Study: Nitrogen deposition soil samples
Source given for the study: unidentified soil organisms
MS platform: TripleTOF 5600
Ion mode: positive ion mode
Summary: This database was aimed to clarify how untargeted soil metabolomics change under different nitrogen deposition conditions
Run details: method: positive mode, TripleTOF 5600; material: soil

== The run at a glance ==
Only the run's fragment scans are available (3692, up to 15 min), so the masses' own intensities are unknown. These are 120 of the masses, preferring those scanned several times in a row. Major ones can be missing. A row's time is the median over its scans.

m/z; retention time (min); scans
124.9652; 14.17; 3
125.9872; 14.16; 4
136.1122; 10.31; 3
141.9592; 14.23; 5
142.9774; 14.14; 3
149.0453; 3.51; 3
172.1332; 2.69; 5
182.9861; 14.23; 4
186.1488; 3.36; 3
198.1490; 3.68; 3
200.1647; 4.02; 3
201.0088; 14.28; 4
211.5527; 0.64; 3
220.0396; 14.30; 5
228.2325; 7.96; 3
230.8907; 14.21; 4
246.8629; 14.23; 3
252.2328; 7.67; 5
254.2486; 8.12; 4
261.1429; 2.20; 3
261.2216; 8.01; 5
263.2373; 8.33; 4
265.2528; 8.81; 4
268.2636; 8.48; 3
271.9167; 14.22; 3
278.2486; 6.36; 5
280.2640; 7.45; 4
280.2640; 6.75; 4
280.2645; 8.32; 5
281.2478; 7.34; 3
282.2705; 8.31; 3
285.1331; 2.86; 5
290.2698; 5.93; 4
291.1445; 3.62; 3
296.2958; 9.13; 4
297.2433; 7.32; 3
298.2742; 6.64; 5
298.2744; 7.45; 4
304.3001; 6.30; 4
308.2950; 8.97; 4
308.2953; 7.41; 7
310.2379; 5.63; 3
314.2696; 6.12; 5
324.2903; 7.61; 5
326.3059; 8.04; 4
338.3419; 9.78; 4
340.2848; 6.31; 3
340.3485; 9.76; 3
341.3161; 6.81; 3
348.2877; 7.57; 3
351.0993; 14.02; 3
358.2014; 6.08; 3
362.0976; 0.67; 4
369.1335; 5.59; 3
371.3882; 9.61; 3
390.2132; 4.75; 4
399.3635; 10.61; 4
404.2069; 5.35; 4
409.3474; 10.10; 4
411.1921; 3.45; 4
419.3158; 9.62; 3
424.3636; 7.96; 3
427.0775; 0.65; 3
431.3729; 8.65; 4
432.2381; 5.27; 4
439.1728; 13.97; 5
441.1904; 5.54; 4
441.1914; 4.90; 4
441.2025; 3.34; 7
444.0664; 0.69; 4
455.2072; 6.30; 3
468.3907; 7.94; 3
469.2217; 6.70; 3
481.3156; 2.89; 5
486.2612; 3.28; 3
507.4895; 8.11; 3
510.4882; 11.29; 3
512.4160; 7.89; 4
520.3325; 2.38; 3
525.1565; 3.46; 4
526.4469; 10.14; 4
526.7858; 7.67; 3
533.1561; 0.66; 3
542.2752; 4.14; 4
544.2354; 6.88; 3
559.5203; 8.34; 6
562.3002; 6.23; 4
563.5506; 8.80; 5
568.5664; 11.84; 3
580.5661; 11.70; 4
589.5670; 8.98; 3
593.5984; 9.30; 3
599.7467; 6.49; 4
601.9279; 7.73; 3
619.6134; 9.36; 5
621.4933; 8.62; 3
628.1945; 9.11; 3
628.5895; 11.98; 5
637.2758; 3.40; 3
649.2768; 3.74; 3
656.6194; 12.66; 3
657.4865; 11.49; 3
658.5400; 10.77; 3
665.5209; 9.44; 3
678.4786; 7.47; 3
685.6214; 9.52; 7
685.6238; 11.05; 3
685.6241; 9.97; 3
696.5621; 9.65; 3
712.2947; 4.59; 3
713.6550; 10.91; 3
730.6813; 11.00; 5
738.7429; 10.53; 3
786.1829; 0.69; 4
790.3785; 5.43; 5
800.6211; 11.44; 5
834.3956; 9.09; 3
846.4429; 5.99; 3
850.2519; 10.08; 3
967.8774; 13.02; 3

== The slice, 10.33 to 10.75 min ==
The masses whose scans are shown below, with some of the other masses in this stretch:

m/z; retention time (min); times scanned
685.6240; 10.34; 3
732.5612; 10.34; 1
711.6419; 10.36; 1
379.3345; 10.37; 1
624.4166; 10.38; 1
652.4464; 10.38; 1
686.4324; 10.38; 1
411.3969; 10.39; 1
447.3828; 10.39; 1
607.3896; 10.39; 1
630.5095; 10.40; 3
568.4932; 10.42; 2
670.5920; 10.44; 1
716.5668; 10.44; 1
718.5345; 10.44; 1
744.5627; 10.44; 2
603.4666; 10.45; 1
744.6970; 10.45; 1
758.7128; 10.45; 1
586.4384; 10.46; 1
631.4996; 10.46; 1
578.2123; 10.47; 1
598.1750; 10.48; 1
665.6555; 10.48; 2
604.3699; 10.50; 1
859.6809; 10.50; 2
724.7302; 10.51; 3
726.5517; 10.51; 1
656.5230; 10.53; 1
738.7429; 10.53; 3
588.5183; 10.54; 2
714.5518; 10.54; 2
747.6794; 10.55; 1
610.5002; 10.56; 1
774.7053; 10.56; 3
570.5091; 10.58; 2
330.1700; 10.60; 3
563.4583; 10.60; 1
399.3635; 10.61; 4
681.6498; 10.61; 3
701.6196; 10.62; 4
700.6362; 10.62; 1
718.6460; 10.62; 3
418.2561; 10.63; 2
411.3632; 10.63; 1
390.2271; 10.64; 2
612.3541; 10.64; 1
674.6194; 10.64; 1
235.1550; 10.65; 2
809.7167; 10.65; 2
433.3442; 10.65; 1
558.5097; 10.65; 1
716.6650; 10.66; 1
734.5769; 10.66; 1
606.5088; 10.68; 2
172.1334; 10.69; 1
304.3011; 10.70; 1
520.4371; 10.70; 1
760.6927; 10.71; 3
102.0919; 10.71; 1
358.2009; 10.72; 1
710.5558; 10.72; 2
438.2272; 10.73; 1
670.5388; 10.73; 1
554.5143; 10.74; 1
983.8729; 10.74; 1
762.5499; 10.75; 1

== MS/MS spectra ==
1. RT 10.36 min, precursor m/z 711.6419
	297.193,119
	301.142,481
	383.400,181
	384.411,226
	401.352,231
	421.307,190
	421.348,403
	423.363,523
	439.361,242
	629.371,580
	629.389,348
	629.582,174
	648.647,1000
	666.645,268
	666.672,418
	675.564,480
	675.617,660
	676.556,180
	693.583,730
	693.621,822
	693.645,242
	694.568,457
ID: Losses from the precursor: 2 H2O to 675.617. Formula: undetermined. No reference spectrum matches.

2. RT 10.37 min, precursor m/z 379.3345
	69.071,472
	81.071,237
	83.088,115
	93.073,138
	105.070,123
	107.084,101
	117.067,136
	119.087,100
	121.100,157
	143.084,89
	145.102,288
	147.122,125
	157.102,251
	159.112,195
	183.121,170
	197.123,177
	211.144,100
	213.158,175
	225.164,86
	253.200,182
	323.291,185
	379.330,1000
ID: Low-mass fragments fit 145.102 C11H13+, 81.071 C6H9+, 69.071 C5H9+. Ranked ion formulas (unconfirmed): C23H43N2O2+ 0.10. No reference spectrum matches.

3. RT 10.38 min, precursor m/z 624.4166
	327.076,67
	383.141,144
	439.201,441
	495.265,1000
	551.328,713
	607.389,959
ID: Best ion formula, uncertain: C38H59NO4P+. Estimated probability 0.64.
Candidates for C38H55O4P [M+NH4]+, with the chance of each:
  CC(C)(C)c1ccc(OP(=O)(Oc2ccc(C(C)(C)C)cc2C(C)(C)C)Oc2ccc(C(C)(C)C)cc2C(C)(C)C)cc1 (in silico) (17%)
  none of these (83%)
Fragment ions:
  607.389: C38H56O4P+
  551.328: C34H48O4P+
  495.265: C30H40O4P+
  439.201: C26H32O4P+
  383.141: C22H24O4P+
  327.076: C18H16O4P+

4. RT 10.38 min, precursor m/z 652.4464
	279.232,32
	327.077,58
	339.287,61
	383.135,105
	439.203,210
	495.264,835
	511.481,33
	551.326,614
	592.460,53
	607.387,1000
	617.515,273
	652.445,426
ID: Losses from the precursor: C2H7N to 607.387. Ranked ion formulas (unconfirmed): C33H66NO9S+ 0.10. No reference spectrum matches.

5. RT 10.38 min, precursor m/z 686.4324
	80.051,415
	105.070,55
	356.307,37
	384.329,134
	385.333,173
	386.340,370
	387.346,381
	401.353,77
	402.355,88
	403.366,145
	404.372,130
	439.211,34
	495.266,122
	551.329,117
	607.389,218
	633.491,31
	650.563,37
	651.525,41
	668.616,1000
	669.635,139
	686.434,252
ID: Low-mass fragments fit 105.070 C8H9+, 80.051 C5H6N+. Formula: undetermined. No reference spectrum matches.

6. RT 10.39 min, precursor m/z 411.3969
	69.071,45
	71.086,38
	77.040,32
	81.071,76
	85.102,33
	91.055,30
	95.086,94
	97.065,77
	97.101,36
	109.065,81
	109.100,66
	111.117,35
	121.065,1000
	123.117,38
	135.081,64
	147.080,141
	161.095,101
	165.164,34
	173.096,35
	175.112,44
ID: Low-mass fragments fit 95.086 C7H11+, 81.071 C6H9+. Ranked ion formulas (unconfirmed): C25H51N2O2+ 0.25. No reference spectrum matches.

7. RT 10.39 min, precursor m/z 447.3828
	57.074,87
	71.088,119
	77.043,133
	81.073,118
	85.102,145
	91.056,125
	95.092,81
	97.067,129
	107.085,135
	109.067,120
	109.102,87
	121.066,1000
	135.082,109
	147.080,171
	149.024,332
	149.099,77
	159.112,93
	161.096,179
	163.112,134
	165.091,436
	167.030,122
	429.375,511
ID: Ion formula C29H51O3+; adduct and structure open. Estimated probability 1.00.
Fragment ions:
  429.375: C29H49O2+
  165.091: C10H13O2+
  163.112: C11H15O+
  161.096: C11H13O+
  147.080: C10H11O+
  135.082: C9H11O+
  121.066: C8H9O+
  109.102: C8H13+
  107.085: C8H11+
  91.056: C7H7+
  85.102: C6H13+

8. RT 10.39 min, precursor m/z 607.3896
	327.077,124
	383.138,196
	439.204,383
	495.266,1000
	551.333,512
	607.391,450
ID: Likely formula C38H55O4P ([M+H]+, ion C38H56O4P+). Estimated probability 0.87. Likely class: Organic phosphoric acids and derivatives.
Candidates for C38H55O4P [M+H]+, with the chance of each:
  CC(C)(C)c1ccc(OP(=O)(Oc2ccc(C(C)(C)C)cc2C(C)(C)C)Oc2ccc(C(C)(C)C)cc2C(C)(C)C)cc1 (in silico) (16%)
  (2-tert-butylphenyl) bis(2,4-ditert-butylphenyl) phosphate, CC(C)(C)c1ccc(OP(=O)(Oc2ccccc2C(C)(C)C)Oc2ccc(C(C)(C)C)cc2C(C)(C)C)c(C(C)(C)C)c1 (4%)
  none of these (80%)
Fragment ions:
  607.391: precursor
  551.333: C34H48O4P+
  495.266: C30H40O4P+
  439.204: C26H32O4P+
  383.138: C22H24O4P+
  327.077: C18H16O4P+

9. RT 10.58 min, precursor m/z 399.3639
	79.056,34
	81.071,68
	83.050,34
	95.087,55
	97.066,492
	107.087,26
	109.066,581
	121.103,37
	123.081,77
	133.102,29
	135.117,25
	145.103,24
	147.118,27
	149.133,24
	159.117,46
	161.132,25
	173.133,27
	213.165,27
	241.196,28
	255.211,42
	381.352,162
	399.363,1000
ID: Ion formula C28H47O+; adduct and structure open. Estimated probability 1.00.
Fragment ions:
  399.363: precursor
  381.352: C28H45+
  255.211: C19H27+
  241.196: C18H25+
  213.165: C16H21+
  173.133: C13H17+
  161.132: C12H17+
  159.117: C12H15+
  149.133: C11H17+
  147.118: C11H15+
  145.103: C11H13+
  135.117: C10H15+
  133.102: C10H13+
  123.081: C8H11O+
  121.103: C9H13+
  109.066: C7H9O+
  107.087: C8H11+
  97.066: C6H9O+
  95.087: C7H11+
  83.050: C5H7O+
  81.071: C6H9+
  79.056: C6H7+

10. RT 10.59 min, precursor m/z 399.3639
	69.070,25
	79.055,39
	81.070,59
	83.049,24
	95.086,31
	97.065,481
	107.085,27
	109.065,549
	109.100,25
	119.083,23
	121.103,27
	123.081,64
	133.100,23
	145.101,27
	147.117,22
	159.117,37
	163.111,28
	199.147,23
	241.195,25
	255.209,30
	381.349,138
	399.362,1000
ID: Ion formula C28H47O+; adduct and structure open. Estimated probability 1.00. Likely class: Steroids and steroid derivatives.
Fragment ions:
  399.362: precursor
  381.349: C28H45+
  255.209: C19H27+
  241.195: C18H25+
  199.147: C15H19+
  163.111: C11H15O+
  159.117: C12H15+
  147.117: C11H15+
  145.101: C11H13+
  123.081: C8H11O+
  121.103: C9H13+
  109.065: C7H9O+
  107.085: C8H11+
  97.065: C6H9O+
  95.086: C7H11+
  83.049: C5H7O+
  81.070: C6H9+
  79.055: C6H7+
  69.070: C5H9+

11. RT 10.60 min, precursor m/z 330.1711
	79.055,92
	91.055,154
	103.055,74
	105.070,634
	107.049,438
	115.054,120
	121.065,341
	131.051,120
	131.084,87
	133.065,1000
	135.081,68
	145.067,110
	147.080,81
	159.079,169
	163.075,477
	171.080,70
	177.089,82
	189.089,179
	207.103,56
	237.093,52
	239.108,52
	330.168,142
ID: [M+NH4]+ of C19H20O4. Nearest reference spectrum 2,2`-{Methylenebis[(4,1-phenylene)oxymethylene]}bis(oxirane), c1cc(OCC2CO2)ccc1Cc1ccc(OCC2CO2)cc1; the fit is partial, so an isomer is as likely.
Fragment ions:
  330.168: precursor
  239.108: C16H15O2+
  237.093: C16H13O2+
  171.080: C12H11O+
  163.075: C10H11O2+
  147.080: C10H11O+
  133.065: C9H9O+
  121.065: C8H9O+
  115.054: C9H7+
  107.049: C7H7O+
  103.055: C8H7+
  91.055: C7H7+
  79.055: C6H7+

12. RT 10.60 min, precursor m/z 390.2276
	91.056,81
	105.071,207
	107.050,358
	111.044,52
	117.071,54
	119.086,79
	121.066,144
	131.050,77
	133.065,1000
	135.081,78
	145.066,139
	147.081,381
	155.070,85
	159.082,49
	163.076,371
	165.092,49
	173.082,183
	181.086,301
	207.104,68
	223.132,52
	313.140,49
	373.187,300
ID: Ion formula C22H32NO5+; adduct and structure open. Estimated probability 0.99.
Fragment ions:
  223.132: C13H19O3+
  207.104: C12H15O3+
  181.086: C10H13O3+
  173.082: C8H13O4+
  165.092: C10H13O2+
  163.076: C10H11O2+
  159.082: C11H11O+
  155.070: C8H11O3+
  147.081: C10H11O+
  145.066: C10H9O+
  135.081: C9H11O+
  133.065: C9H9O+
  131.050: C9H7O+
  121.066: C8H9O+
  119.086: C9H11+
  117.071: C9H9+
  111.044: C6H7O2+
  107.050: C7H7O+
  105.071: C8H9+
  91.056: C7H7+

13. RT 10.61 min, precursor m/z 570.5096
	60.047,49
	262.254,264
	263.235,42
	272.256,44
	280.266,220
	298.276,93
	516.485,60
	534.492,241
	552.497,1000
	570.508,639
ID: Ion formula C34H68NO5+; adduct and structure open. Estimated probability 1.00. Likely class: Sphingolipids.
Fragment ions:
  570.508: precursor
  552.497: C34H66NO4+
  534.492: C34H64NO3+
  298.276: C18H36NO2+
  280.266: C18H34NO+
  263.235: C18H31O+
  262.254: C18H32N+

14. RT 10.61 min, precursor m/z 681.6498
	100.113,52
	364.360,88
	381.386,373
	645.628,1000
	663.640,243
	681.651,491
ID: Likely formula C42H84N2O4 ([M+H]+, ion C42H85N2O4+). Estimated probability 0.98. Likely class: Fatty Acyls.
Candidates for C42H84N2O4 [M+H]+, with the chance of each:
  CCCCCCC(O)CCCCCCCCCCC(=O)NCCCCCCNC(=O)CCCCCCCCCCC(O)CCCCCC (46%)
  CCCCCCCCC(O)CCCCCCCCC(=O)NCCCCCCNC(=O)CCCCCCCCC(O)CCCCCCCC (5%)
  none of these (49%)
Fragment ions:
  681.651: precursor
  663.640: C42H83N2O3+
  645.628: C42H81N2O2+
  381.386: C24H49N2O+
  364.360: C24H46NO+
  100.113: C6H14N+

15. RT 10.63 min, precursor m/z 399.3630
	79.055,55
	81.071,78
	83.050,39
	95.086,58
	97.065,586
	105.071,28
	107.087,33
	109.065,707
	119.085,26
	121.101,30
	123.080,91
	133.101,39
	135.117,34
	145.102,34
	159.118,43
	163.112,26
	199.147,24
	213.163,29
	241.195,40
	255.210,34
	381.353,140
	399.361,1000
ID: Ion formula C28H47O+; adduct and structure open. Estimated probability 1.00. Likely class: Steroids and steroid derivatives.
Fragment ions:
  399.361: precursor
  381.353: C28H45+
  255.210: C19H27+
  241.195: C18H25+
  213.163: C16H21+
  159.118: C12H15+
  145.102: C11H13+
  135.117: C10H15+
  133.101: C10H13+
  123.080: C8H11O+
  121.101: C9H13+
  109.065: C7H9O+
  107.087: C8H11+
  97.065: C6H9O+
  95.086: C7H11+
  83.050: C5H7O+
  81.071: C6H9+
  79.055: C6H7+

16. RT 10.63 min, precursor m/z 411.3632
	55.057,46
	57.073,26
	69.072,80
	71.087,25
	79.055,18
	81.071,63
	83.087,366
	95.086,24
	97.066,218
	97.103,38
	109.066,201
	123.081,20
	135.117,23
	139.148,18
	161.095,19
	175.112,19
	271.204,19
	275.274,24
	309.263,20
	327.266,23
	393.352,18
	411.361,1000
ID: Ion formula C29H47O+; adduct and structure open. Estimated probability 1.00.
Fragment ions:
  411.361: precursor
  393.352: C29H45+
  327.266: C23H35O+
  275.274: C20H35+
  271.204: C19H27O+
  175.112: C12H15O+
  139.148: C10H19+
  135.117: C10H15+
  123.081: C8H11O+
  109.066: C7H9O+
  97.103: C7H13+
  97.066: C6H9O+
  95.086: C7H11+
  83.087: C6H11+
  81.071: C6H9+
  79.055: C6H7+
  71.087: C5H11+
  69.072: C5H9+

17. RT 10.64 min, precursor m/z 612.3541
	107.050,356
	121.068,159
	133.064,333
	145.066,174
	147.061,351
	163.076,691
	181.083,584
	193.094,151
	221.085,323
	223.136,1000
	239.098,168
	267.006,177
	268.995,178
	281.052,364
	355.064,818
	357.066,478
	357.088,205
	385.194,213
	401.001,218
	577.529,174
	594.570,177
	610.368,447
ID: Formula: undetermined. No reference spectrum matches.

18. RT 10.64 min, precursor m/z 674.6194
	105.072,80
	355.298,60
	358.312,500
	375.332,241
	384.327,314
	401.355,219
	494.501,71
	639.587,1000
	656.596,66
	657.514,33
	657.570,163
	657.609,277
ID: Best ion formula, uncertain: C42H80N3O3+. Another ion of the same compound would help confirm this. Estimated probability 0.62.
Fragment ions:
  639.587: C42H75N2O2+
  494.501: C31H64N3O+
  401.355: C26H45N2O+
  358.312: C24H40NO+

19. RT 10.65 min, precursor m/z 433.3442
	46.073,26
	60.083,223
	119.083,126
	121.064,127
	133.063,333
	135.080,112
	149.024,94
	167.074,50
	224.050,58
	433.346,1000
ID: Tentatively Stigmasta-4,22-dien-3-one, CCC(C=CC(C)C1CCC2C3CCC4=CC(=O)CCC4(C)C3CCC12C)C(C)C (C29H46O, [M+Na]+). Another ion of the same compound would help confirm this. Estimated probability 0.53.
Fragment ions:
  433.346: precursor
  135.080: C9H11O+
  133.063: C7H10NaO+

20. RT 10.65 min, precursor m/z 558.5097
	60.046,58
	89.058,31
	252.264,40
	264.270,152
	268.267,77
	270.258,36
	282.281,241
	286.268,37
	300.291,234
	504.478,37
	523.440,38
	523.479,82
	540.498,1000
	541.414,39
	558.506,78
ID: A weak lead: Cer 33:0;O4, C33H67NO5, [M+H]+. Estimated probability 0.55.
Fragment ions:
  558.506: precursor
  540.498: C33H66NO4+
  523.479: C33H63O4+
  300.291: C18H38NO2+
  282.281: C18H36NO+
  268.267: C17H34NO+
  264.270: C18H34N+

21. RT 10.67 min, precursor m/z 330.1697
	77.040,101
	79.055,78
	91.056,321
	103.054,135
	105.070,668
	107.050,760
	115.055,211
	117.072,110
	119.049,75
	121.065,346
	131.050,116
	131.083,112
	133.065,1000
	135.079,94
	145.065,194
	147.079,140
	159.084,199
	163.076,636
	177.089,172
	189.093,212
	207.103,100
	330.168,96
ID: Level 3: C19H20O4 | [M+NH4]+ | 2,2`-{Methylenebis[(4,1-phenylene)oxymethylene]}bis(oxirane) or isomer | c1cc(OCC2CO2)ccc1Cc1ccc(OCC2CO2)cc1.
Fragment ions:
  330.168: precursor
  189.093: C12H13O2+
  163.076: C10H11O2+
  145.065: C10H9O+
  133.065: C9H9O+
  121.065: C8H9O+
  117.072: C9H9+
  115.055: C9H7+
  107.050: C7H7O+
  103.054: C8H7+
  91.056: C7H7+
  79.055: C6H7+
  77.040: C6H5+

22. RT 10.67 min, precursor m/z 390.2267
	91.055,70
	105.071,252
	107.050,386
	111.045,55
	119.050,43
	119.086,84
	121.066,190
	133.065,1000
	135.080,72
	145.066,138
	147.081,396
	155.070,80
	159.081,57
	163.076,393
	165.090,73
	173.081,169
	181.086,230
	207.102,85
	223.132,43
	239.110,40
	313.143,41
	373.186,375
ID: Ion formula C22H32NO5+; adduct and structure open. Estimated probability 0.99.
Fragment ions:
  313.143: C19H21O4+
  223.132: C13H19O3+
  207.102: C12H15O3+
  181.086: C10H13O3+
  173.081: C8H13O4+
  163.076: C10H11O2+
  159.081: C11H11O+
  155.070: C8H11O3+
  147.081: C10H11O+
  145.066: C10H9O+
  135.080: C9H11O+
  133.065: C9H9O+
  121.066: C8H9O+
  119.086: C9H11+
  119.050: C8H7O+
  111.045: C6H7O2+
  107.050: C7H7O+
  105.071: C8H9+
  91.055: C7H7+

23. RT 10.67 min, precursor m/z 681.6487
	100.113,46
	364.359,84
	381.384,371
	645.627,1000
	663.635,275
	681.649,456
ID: Likely formula C42H84N2O4 ([M+H]+, ion C42H85N2O4+). Estimated probability 0.98.
Candidates for C42H84N2O4 [M+H]+, with the chance of each:
  CCCCCCC(O)CCCCCCCCCCC(=O)NCCCCCCNC(=O)CCCCCCCCCCC(O)CCCCCC (46%)
  CCCCCCCCC(O)CCCCCCCCC(=O)NCCCCCCNC(=O)CCCCCCCCC(O)CCCCCCCC (5%)
  none of these (49%)
Fragment ions:
  681.649: precursor
  645.627: C42H81N2O2+
  381.384: C24H49N2O+
  364.359: C24H46NO+
  100.113: C6H14N+

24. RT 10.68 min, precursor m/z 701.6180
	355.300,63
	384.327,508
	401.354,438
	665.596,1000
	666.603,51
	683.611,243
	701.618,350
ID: Tentatively CCCCCCC(O)CCCCCCCCCCC(=O)NCc1cccc(CNC(=O)CCCCCCCCCCC(O)CCCCCC)c1 or a related isomer (C44H80N2O4, [M+H]+). Estimated probability 0.55.
Fragment ions:
  701.618: precursor
  683.611: C44H79N2O3+
  665.596: C44H77N2O2+
  401.354: C26H45N2O+
  384.327: C26H42NO+

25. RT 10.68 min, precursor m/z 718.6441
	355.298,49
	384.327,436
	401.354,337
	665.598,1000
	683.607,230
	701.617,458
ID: Likely formula C44H80N2O4 ([M+NH4]+, ion C44H84N3O4+). Estimated probability 0.72.
Fragment ions:
  701.617: C44H81N2O4+
  683.607: C44H79N2O3+
  665.598: C44H77N2O2+
  401.354: C26H45N2O+
  384.327: C26H42NO+

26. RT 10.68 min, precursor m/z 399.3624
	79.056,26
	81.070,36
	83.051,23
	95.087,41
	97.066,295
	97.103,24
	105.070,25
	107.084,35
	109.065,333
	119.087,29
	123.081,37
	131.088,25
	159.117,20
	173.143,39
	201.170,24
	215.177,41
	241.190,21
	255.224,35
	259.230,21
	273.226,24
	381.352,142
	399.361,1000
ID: Tentatively campest-4-en-3-one, CC(C)C(C)CCC(C)C1CCC2C3CCC4=CC(=O)CCC4(C)C3CCC12C (C28H46O, [M+H]+). Estimated probability 0.67. Likely class: Steroids and steroid derivatives.
Candidates for C28H46O [M+H]+, with the chance of each:
  campest-4-en-3-one, CC(C)C(C)CCC(C)C1CCC2C3CCC4=CC(=O)CCC4(C)C3CCC12C (67%)
  CCC(C)CCCC(C)C1CCC2C3CCC4=CC(=O)CCC4(C)C3CCC12C (3%)
  none of these (30%)
Fragment ions:
  399.361: precursor
  381.352: C28H45+
  159.117: C12H15+
  123.081: C8H11O+
  119.087: C9H11+
  109.065: C7H9O+
  105.070: C8H9+
  97.103: C7H13+
  97.066: C6H9O+
  95.087: C7H11+
  83.051: C5H7O+
  81.070: C6H9+
  79.056: C6H7+

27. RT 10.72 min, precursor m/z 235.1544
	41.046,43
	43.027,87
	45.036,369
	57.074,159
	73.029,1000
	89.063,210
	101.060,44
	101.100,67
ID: Likely formula C11H22O5 ([M+H]+, ion C11H23O5+). Estimated probability 0.99. Likely class: Carboxylic acids and derivatives.
Candidates for C11H22O5 [M+H]+, with the chance of each:
  2-[2-(2-butoxyethoxy)ethoxy]ethyl formate, CCCCOCCOCCOCCOC=O (29%)
  none of these (71%)
Fragment ions:
  101.060: C5H9O2+
  73.029: C3H5O2+

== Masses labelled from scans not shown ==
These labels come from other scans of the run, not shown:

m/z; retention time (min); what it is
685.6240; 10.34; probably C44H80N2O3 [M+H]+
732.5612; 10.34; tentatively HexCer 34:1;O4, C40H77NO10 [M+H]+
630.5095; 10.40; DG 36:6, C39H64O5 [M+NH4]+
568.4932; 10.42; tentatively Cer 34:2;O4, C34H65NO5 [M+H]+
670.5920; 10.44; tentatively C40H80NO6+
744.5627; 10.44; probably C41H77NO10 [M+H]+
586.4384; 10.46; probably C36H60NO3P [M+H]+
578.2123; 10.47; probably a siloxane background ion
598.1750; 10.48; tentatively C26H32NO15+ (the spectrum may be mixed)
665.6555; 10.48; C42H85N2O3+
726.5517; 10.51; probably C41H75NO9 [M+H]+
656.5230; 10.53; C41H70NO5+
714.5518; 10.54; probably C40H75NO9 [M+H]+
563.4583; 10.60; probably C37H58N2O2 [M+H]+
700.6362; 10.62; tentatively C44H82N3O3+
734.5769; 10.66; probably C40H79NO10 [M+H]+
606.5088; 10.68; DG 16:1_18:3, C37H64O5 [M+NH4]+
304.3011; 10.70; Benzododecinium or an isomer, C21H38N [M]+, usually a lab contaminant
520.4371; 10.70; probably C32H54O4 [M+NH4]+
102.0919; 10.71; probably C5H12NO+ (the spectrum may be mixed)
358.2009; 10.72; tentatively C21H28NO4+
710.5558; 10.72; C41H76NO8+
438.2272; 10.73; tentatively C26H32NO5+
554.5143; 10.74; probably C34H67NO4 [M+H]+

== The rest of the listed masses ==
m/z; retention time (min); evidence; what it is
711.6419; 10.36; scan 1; not assigned
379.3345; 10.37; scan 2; not assigned
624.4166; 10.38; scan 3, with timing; probably [M+NH4]+ of the molecule that gives 607.3896 (C38H55O4P)
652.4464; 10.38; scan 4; not assigned
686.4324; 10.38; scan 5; not assigned
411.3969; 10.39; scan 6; not assigned
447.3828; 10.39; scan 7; C29H51O3+
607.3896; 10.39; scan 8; probably C38H55O4P [M+H]+
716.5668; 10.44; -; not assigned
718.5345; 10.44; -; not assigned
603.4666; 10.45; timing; probably [M+NH4]+ of the molecule that gives 586.4384 (C36H60NO3P)
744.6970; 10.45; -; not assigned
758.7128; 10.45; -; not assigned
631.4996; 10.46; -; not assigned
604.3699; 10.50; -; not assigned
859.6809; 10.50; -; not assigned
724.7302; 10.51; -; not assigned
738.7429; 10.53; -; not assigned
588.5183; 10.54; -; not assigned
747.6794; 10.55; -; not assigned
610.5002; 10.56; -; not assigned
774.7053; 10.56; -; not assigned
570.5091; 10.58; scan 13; C34H68NO5+
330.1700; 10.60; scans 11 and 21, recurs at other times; tentatively 2,2`-{Methylenebis[(4,1-phenylene)oxymethylene]}bis(oxirane) or an isomer, C19H20O4 [M+NH4]+, usually a lab contaminant (perhaps background, or a peak's tail)
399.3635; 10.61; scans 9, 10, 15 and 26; tentatively campest-4-en-3-one, C28H46O [M+H]+
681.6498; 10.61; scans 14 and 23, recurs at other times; probably C42H84N2O4 [M+H]+ (perhaps background, or a peak's tail)
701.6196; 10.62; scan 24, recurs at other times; tentatively CCCCCCC(O)CCCCCCCCCCC(=O)NCc1cccc(CNC(=O)CCCCCCCCCCC(O)CCCCCC)c1 or an isomer, C44H80N2O4 [M+H]+, usually a lab contaminant (perhaps background, or a peak's tail)
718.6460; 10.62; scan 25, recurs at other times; probably C44H80N2O4 [M+NH4]+ (perhaps background, or a peak's tail)
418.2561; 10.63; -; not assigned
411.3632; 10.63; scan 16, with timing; probably [M+H]+ of the molecule that gives 433.3442 (tentatively Stigmasta-4,22-dien-3-one)
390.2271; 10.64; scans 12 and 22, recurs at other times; C22H32NO5+ (perhaps background, or a peak's tail)
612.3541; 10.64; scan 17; not assigned
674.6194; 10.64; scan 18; tentatively C42H80N3O3+
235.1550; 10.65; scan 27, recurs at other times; probably C11H22O5 [M+H]+ (perhaps background, or a peak's tail)
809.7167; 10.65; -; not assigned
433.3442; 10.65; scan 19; tentatively Stigmasta-4,22-dien-3-one, C29H46O [M+Na]+
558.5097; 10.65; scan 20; tentatively Cer 33:0;O4, C33H67NO5 [M+H]+
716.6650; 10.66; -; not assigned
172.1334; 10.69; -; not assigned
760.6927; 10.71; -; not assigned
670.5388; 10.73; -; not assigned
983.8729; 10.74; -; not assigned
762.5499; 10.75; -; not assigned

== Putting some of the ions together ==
- At 10.39 min, 2 masses probably come from one molecule, C38H55O4P: 607.3896 [M+H]+ and 624.4166 [M+NH4]+.
- At 10.46 min, 2 masses probably come from one molecule, C36H60NO3P: 586.4384 [M+H]+ and 603.4666 [M+NH4]+.
- At 10.65 min, 2 masses probably come from one molecule, tentatively Stigmasta-4,22-dien-3-one (C29H46O): 433.3442 [M+Na]+ and 411.3632 [M+H]+.